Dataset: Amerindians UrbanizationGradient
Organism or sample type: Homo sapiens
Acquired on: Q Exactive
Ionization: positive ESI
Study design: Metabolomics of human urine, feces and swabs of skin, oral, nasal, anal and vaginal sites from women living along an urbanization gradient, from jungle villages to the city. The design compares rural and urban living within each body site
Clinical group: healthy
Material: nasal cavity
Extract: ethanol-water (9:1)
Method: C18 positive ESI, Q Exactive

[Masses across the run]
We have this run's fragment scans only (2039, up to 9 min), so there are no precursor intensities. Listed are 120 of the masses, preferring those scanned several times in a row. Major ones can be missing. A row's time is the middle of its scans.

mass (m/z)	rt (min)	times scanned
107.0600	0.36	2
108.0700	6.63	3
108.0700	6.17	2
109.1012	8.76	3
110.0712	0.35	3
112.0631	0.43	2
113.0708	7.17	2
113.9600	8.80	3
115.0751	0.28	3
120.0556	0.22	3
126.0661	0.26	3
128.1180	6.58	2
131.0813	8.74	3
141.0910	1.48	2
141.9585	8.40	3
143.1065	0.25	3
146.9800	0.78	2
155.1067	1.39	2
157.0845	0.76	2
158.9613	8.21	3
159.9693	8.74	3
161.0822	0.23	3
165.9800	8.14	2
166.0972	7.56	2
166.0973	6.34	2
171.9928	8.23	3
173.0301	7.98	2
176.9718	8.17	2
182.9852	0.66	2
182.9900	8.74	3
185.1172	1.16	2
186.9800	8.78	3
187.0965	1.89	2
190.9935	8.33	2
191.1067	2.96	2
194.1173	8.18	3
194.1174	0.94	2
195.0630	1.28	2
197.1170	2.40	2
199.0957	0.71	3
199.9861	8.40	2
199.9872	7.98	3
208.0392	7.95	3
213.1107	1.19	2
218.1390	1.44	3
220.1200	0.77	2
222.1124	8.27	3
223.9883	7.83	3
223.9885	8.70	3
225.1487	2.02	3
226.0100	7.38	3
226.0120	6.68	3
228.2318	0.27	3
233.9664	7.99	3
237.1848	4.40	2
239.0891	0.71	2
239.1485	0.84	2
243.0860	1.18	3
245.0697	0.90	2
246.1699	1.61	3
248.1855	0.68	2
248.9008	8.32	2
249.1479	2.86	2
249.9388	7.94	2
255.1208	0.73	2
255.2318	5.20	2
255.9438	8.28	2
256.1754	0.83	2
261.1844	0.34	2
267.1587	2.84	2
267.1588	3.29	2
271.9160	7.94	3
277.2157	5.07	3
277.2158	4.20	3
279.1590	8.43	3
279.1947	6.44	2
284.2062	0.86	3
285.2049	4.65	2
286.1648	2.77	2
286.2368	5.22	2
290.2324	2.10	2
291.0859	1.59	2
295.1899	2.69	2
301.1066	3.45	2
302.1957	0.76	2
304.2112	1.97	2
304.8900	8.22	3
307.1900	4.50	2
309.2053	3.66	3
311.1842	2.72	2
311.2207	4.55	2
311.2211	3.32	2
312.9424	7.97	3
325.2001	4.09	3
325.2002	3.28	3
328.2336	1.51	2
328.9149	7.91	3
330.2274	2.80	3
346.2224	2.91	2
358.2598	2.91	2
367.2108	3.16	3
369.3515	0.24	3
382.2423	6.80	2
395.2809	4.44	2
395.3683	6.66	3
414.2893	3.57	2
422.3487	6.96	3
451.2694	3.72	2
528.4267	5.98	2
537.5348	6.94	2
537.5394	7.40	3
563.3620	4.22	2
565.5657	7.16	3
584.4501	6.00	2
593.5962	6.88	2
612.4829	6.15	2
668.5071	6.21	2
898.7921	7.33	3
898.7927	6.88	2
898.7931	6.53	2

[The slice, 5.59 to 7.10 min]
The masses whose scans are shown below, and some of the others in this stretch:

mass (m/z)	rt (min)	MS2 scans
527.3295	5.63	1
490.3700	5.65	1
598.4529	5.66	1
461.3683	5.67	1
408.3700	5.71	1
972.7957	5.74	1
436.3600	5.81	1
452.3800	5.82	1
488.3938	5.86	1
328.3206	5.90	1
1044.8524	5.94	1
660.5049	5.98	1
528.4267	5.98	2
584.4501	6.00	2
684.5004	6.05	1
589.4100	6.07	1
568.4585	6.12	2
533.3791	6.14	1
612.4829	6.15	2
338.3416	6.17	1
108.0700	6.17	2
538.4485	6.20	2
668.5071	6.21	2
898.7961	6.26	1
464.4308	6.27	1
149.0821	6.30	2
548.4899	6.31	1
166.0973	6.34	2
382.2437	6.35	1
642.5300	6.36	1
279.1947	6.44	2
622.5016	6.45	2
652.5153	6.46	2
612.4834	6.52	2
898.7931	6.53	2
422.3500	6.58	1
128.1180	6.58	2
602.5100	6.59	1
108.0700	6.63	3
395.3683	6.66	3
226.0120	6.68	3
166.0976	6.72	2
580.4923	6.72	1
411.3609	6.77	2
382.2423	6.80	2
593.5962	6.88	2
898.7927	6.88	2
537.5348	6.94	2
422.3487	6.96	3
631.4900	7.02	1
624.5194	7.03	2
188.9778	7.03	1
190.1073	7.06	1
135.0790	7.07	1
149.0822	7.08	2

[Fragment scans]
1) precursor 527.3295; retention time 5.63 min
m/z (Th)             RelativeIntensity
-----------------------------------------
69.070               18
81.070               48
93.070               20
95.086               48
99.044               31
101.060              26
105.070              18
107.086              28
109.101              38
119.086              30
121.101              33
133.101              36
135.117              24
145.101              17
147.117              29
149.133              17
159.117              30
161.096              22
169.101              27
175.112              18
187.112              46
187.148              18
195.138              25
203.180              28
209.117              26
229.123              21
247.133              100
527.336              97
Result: Small ions: 169.101 C13H13+, 159.117 C12H15+, 149.133 C11H17+, 147.117 C11H15+, 145.101 C11H13+, 135.117 C10H15+, 119.086 C9H11+, 109.101 C8H13+, 107.086 C8H11+, 105.070 C8H9+, 101.060 C5H9O2+, 95.086 C7H11+, 93.070 C7H9+, 81.070 C6H9+, 69.070 C5H9+. Tentative formulas, best first: C31H47N2O3S+, score 0.16. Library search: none.

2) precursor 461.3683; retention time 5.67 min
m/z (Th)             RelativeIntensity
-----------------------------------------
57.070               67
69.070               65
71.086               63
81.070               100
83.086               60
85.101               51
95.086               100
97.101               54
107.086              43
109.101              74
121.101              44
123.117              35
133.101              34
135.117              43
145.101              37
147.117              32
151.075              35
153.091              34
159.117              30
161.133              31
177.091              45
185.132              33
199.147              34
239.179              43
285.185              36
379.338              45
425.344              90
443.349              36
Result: Small ions: 161.133 C12H17+, 159.117 C12H15+, 147.117 C11H15+, 145.101 C11H13+, 135.117 C10H15+, 123.117 C9H15+, 109.101 C8H13+, 107.086 C8H11+, 97.101 C7H13+, 95.086 C7H11+, 85.101 C6H13+, 83.086 C6H11+, 81.070 C6H9+, 71.086 C5H11+, 69.070 C5H9+, 57.070 C4H9+. No formula scored well. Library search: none.

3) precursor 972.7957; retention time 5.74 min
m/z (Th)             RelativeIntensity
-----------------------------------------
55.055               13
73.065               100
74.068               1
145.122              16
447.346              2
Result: Small ions: 73.065 C4H9O+, 55.055 C4H7+. No formula scored well. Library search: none.

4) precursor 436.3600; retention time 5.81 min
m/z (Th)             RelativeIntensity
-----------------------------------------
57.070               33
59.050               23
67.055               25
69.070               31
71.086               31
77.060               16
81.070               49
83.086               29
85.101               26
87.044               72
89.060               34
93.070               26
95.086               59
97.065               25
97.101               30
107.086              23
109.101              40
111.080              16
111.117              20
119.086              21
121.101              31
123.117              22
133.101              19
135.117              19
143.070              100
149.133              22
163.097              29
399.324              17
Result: Small ions: 149.133 C11H17+, 143.070 C7H11O3+, 135.117 C10H15+, 123.117 C9H15+, 119.086 C9H11+, 111.117 C8H15+, 109.101 C8H13+, 107.086 C8H11+, 97.101 C7H13+, 97.065 C6H9O+, 95.086 C7H11+, 93.070 C7H9+, 89.060 C4H9O2+, 87.044 C4H7O2+, 85.101 C6H13+, 83.086 C6H11+, 81.070 C6H9+, 77.060 C3H9O2+, 71.086 C5H11+, 69.070 C5H9+, 67.055 C5H7+, 59.050 C3H7O+, 57.070 C4H9+. Often a marker: 89.060 (polyethylene glycol unit); isomers are possible. No formula scored well. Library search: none.

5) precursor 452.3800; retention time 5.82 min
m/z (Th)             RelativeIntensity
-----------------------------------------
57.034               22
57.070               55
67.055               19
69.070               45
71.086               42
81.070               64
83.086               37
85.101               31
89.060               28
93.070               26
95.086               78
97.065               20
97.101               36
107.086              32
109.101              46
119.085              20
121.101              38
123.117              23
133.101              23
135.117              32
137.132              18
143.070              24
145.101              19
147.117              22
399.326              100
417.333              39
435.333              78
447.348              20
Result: Small ions: 147.117 C11H15+, 145.101 C11H13+, 143.070 C7H11O3+, 137.132 C10H17+, 135.117 C10H15+, 123.117 C9H15+, 119.085 C9H11+, 109.101 C8H13+, 107.086 C8H11+, 97.101 C7H13+, 97.065 C6H9O+, 95.086 C7H11+, 93.070 C7H9+, 89.060 C4H9O2+, 85.101 C6H13+, 83.086 C6H11+, 81.070 C6H9+, 71.086 C5H11+, 69.070 C5H9+, 67.055 C5H7+, 57.070 C4H9+, 57.034 C3H5O+. Often a marker: 89.060 (polyethylene glycol unit); isomers are possible. No formula scored well. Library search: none.

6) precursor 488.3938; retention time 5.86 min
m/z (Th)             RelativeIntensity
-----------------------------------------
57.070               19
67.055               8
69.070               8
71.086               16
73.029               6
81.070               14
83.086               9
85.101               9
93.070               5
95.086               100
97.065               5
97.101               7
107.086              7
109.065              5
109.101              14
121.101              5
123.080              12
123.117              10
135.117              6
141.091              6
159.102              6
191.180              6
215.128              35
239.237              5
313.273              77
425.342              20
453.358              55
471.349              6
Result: Best ion formula, uncertain: C27H54NO6+.
Peaks:
- 57.070 = C4H9+
- 67.055 = C5H7+
- 69.070 = C5H9+
- 71.086 = C5H11+
- 73.029 = C3H5O2+
- 81.070 = C6H9+
- 83.086 = C6H11+
- 85.101 = C6H13+
- 93.070 = C7H9+
- 95.086 = C7H11+
- 97.065 = C6H9O+
- 97.101 = C7H13+
- 107.086 = C8H11+
- 109.065 = C7H9O+
- 109.101 = C8H13+
- 123.117 = C9H15+
- 135.117 = C10H15+
- 141.091 = C8H13O2+
- 159.102 = C8H15O3+
- 191.180 = C14H23+
- 215.128 = C11H19O4+
- 239.237 = C16H31O+
- 313.273 = C19H37O3+
- 453.358 = C27H49O5+

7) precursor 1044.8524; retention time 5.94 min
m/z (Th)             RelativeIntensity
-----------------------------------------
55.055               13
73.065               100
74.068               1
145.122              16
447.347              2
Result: Small ions: 145.122 C8H17O2+, 73.065 C4H9O+, 55.055 C4H7+. No formula scored well. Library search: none.

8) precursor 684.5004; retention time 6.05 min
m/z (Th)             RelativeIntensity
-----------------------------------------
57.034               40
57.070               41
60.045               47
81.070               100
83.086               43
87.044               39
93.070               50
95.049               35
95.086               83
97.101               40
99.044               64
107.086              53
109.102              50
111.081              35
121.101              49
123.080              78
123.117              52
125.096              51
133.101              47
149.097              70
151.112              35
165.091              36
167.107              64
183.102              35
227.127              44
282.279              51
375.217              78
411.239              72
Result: Small ions: 151.112 C10H15O+, 149.097 C10H13O+, 123.117 C9H15+, 111.081 C7H11O+, 109.102 C8H13+, 107.086 C8H11+, 99.044 C5H7O2+, 97.101 C7H13+, 95.086 C7H11+, 95.049 C6H7O+, 93.070 C7H9+, 87.044 C4H7O2+, 83.086 C6H11+, 81.070 C6H9+, 60.045 C2H6NO+, 57.070 C4H9+, 57.034 C3H5O+. No formula scored well. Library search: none.

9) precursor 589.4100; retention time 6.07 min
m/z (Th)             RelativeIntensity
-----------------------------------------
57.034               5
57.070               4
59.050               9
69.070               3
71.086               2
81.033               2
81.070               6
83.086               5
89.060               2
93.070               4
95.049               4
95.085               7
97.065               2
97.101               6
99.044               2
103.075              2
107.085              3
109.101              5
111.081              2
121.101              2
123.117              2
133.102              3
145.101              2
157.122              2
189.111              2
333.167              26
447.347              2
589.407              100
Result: Best ion formula, uncertain: C33H58NaO7+. A better scan would help confirm this.
Peaks:
- 57.034 = C3H5O+
- 57.070 = C4H9+
- 59.050 = C3H7O+
- 69.070 = C5H9+
- 71.086 = C5H11+
- 81.033 = C5H5O+
- 81.070 = C6H9+
- 83.086 = C6H11+
- 93.070 = C7H9+
- 95.049 = C6H7O+
- 95.085 = C7H11+
- 97.065 = C6H9O+
- 97.101 = C7H13+
- 99.044 = C5H7O2+
- 103.075 = C5H11O2+
- 107.085 = C8H11+
- 109.101 = C8H13+
- 111.081 = C7H11O+
- 123.117 = C9H15+
- 145.101 = C11H13+
- 157.122 = C9H17O2+
- 189.111 = C9H17O4+
- 333.167 = C17H26NaO5+
- 589.407 = C33H58NaO7+ precursor

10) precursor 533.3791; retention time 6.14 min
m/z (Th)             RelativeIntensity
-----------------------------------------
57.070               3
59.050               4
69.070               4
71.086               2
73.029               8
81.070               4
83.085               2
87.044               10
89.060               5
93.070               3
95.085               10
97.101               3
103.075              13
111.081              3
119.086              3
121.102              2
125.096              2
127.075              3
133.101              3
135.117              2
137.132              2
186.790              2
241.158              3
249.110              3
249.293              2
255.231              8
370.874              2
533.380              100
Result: Likely formula C30H54O6 ([M+Na]+, ion C30H54NaO6+). This ion alone may not settle the call.
Peaks:
- 57.070 = C4H9+
- 59.050 = C3H7O+
- 69.070 = C5H9+
- 71.086 = C5H11+
- 73.029 = C3H5O2+
- 81.070 = C6H9+
- 83.085 = C6H11+
- 87.044 = C4H7O2+
- 93.070 = C7H9+
- 95.085 = C7H11+
- 97.101 = C7H13+
- 103.075 = C5H11O2+
- 111.081 = C7H11O+
- 119.086 = C9H11+
- 127.075 = C7H11O2+
- 135.117 = C10H15+
- 137.132 = C10H17+
- 241.158 = C17H21O+
- 249.110 = C12H18NaO4+
- 255.231 = C16H31O2+
- 533.380 = C30H54NaO6+ precursor

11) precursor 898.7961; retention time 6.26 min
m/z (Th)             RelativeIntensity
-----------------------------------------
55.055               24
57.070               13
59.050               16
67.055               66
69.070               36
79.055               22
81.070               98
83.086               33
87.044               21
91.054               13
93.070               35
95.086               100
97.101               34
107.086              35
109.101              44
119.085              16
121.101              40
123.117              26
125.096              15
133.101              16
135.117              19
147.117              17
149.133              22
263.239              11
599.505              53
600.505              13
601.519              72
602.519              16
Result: Small ions: 149.133 C11H17+, 147.117 C11H15+, 135.117 C10H15+, 123.117 C9H15+, 119.085 C9H11+, 109.101 C8H13+, 107.086 C8H11+, 97.101 C7H13+, 95.086 C7H11+, 93.070 C7H9+, 91.054 C7H7+, 87.044 C4H7O2+, 83.086 C6H11+, 81.070 C6H9+, 79.055 C6H7+, 69.070 C5H9+, 67.055 C5H7+, 59.050 C3H7O+, 57.070 C4H9+, 55.055 C4H7+. No formula scored well. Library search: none.

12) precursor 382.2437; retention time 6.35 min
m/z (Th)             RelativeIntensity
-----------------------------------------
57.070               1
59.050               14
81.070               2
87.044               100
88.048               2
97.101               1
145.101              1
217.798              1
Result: Likely formula C17H32O8 ([M+NH4]+, ion C17H36NO8+). A better scan would help confirm this.
Peaks:
- 59.050 = C3H7O+
- 87.044 = C4H7O2+

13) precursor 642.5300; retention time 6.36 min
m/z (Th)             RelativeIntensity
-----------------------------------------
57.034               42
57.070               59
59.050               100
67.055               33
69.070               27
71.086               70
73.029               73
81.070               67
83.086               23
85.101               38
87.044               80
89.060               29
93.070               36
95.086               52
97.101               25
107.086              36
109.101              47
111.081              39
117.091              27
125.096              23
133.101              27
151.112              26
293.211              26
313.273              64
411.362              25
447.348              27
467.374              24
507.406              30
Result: Best ion formula, uncertain: C37H72NO7+.
Peaks:
- 57.034 = C3H5O+
- 57.070 = C4H9+
- 59.050 = C3H7O+
- 67.055 = C5H7+
- 69.070 = C5H9+
- 71.086 = C5H11+
- 73.029 = C3H5O2+
- 81.070 = C6H9+
- 83.086 = C6H11+
- 85.101 = C6H13+
- 87.044 = C4H7O2+
- 93.070 = C7H9+
- 95.086 = C7H11+
- 97.101 = C7H13+
- 107.086 = C8H11+
- 109.101 = C8H13+
- 111.081 = C7H11O+
- 117.091 = C6H13O2+
- 151.112 = C10H15O+
- 293.211 = C18H29O3+
- 313.273 = C19H37O3+
- 467.374 = C28H51O5+

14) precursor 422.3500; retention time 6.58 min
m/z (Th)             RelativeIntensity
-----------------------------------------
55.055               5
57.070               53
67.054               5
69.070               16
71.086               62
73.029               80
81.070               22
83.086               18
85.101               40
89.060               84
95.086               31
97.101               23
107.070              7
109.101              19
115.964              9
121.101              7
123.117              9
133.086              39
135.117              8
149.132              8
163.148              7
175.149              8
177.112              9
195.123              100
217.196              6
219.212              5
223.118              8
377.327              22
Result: Likely formula C22H44O6 ([M+NH4]+, ion C22H48NO6+). Class: Carboxylic acids and derivatives.
Peaks:
- 55.055 = C4H7+
- 57.070 = C4H9+
- 67.054 = C5H7+
- 69.070 = C5H9+
- 71.086 = C5H11+
- 73.029 = C3H5O2+
- 81.070 = C6H9+
- 83.086 = C6H11+
- 85.101 = C6H13+
- 95.086 = C7H11+
- 97.101 = C7H13+
- 107.070 = C4H11O3+
- 109.101 = C8H13+
- 123.117 = C9H15+
- 135.117 = C10H15+
- 149.132 = C11H17+
- 163.148 = C12H19+
- 175.149 = C13H19+
- 195.123 = C8H19O5+
- 217.196 = C16H25+
- 223.118 = C9H19O6+
- 377.327 = C21H45O5+
Ranked candidates for C22H44O6 [M+NH4]+:
- CCCCCCCCCCCCCOCCOCCOCCOCCOC=O (in silico): 20%
- other: 80%

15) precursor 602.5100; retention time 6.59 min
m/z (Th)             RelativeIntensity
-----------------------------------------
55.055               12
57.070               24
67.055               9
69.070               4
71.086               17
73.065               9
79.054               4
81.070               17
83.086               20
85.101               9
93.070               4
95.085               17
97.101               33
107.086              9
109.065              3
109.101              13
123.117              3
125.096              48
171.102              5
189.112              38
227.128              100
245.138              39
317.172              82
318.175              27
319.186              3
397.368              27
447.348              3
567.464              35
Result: Small ions: 109.101 C8H13+, 107.086 C8H11+, 97.101 C7H13+, 95.085 C7H11+, 85.101 C6H13+, 83.086 C6H11+, 81.070 C6H9+, 73.065 C4H9O+, 71.086 C5H11+, 67.055 C5H7+, 57.070 C4H9+, 55.055 C4H7+. Tentative formulas, best first: C33H68N3O6+, score 0.10. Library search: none.

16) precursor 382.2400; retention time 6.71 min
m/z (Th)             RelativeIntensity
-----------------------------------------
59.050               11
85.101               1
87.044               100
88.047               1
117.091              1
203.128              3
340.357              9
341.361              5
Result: Small ions: 87.044 C4H7O2+, 59.050 C3H7O+. Tentative formulas, best first: C21H36NO3S+, score 0.33. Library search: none.

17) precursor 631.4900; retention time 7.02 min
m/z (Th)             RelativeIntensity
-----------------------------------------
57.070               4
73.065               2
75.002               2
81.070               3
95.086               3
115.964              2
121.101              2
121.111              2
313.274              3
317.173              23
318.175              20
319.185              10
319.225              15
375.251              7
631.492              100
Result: Best ion formula, uncertain: C37H68NaO6+.
Peaks:
- 57.070 = C4H9+
- 73.065 = C4H9O+
- 81.070 = C6H9+
- 95.086 = C7H11+
- 313.274 = C19H37O3+
- 317.173 = C17H26NaO4+
- 319.225 = C18H32NaO3+
- 375.251 = C21H36NaO4+
- 631.492 = C37H68NaO6+ precursor

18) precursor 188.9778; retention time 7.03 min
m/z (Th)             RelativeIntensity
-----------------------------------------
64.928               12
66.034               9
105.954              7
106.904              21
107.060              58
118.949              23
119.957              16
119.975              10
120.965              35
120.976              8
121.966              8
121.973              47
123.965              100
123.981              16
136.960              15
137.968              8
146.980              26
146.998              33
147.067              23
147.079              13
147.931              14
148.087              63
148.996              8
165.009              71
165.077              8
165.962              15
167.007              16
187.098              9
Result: Reads as inorganic or metal-containing ion.

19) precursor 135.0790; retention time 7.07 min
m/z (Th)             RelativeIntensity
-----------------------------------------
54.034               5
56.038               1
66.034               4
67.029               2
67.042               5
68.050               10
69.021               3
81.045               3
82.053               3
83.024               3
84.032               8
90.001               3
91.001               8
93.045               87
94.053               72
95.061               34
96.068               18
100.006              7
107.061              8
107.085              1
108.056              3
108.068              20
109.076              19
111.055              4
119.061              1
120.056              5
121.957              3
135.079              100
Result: Neutral losses: HCN to 108.068. Small ions: 107.061 C6H7N2+, 95.061 C5H7N2+, 93.045 C5H5N2+, 68.050 C4H6N+. No formula scored well. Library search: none.

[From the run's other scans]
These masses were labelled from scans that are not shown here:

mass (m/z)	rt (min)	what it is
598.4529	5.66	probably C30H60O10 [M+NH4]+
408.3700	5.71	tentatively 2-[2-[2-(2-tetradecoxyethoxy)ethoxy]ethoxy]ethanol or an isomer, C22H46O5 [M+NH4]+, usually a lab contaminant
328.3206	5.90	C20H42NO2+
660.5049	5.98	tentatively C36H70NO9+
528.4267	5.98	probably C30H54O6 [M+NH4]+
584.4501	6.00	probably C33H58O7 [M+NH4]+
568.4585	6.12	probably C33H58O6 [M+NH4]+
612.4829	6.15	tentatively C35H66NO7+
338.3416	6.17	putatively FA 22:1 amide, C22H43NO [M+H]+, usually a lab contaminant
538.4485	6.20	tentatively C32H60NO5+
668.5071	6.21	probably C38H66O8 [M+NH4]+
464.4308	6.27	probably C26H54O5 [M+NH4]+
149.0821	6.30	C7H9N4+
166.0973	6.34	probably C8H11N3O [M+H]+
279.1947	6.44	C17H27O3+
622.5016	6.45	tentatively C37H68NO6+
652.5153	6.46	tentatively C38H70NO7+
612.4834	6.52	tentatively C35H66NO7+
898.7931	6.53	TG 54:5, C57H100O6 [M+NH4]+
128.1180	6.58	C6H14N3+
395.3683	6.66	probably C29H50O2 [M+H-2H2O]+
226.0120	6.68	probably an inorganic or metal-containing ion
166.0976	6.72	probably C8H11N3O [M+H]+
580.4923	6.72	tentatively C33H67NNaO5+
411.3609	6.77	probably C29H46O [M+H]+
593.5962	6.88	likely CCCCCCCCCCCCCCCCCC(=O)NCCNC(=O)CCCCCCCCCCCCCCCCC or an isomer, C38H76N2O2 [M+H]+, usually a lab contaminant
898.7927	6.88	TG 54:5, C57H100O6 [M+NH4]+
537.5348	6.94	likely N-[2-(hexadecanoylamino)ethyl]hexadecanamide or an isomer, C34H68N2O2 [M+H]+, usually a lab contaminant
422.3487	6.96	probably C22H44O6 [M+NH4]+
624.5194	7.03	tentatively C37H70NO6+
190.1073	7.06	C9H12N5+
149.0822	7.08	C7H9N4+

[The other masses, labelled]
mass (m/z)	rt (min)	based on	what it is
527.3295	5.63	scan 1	unlabelled
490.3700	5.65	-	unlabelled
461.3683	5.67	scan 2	unlabelled
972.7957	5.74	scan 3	unlabelled
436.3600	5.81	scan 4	unlabelled
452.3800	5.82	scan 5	unlabelled
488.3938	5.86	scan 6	tentatively C27H54NO6+
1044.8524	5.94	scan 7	unlabelled
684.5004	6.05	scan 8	unlabelled
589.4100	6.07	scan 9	tentatively C33H58NaO7+
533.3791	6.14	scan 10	probably C30H54O6 [M+Na]+
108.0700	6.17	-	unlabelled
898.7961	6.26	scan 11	unlabelled
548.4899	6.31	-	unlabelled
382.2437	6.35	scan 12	probably C17H32O8 [M+NH4]+
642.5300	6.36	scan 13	tentatively C37H72NO7+
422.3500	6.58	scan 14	probably C22H44O6 [M+NH4]+
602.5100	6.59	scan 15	unlabelled
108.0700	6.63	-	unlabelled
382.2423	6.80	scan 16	unlabelled
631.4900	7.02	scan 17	tentatively C37H68NaO6+
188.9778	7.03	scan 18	probably an inorganic or metal-containing ion
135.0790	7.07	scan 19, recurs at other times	unlabelled (perhaps background, or a peak's tail)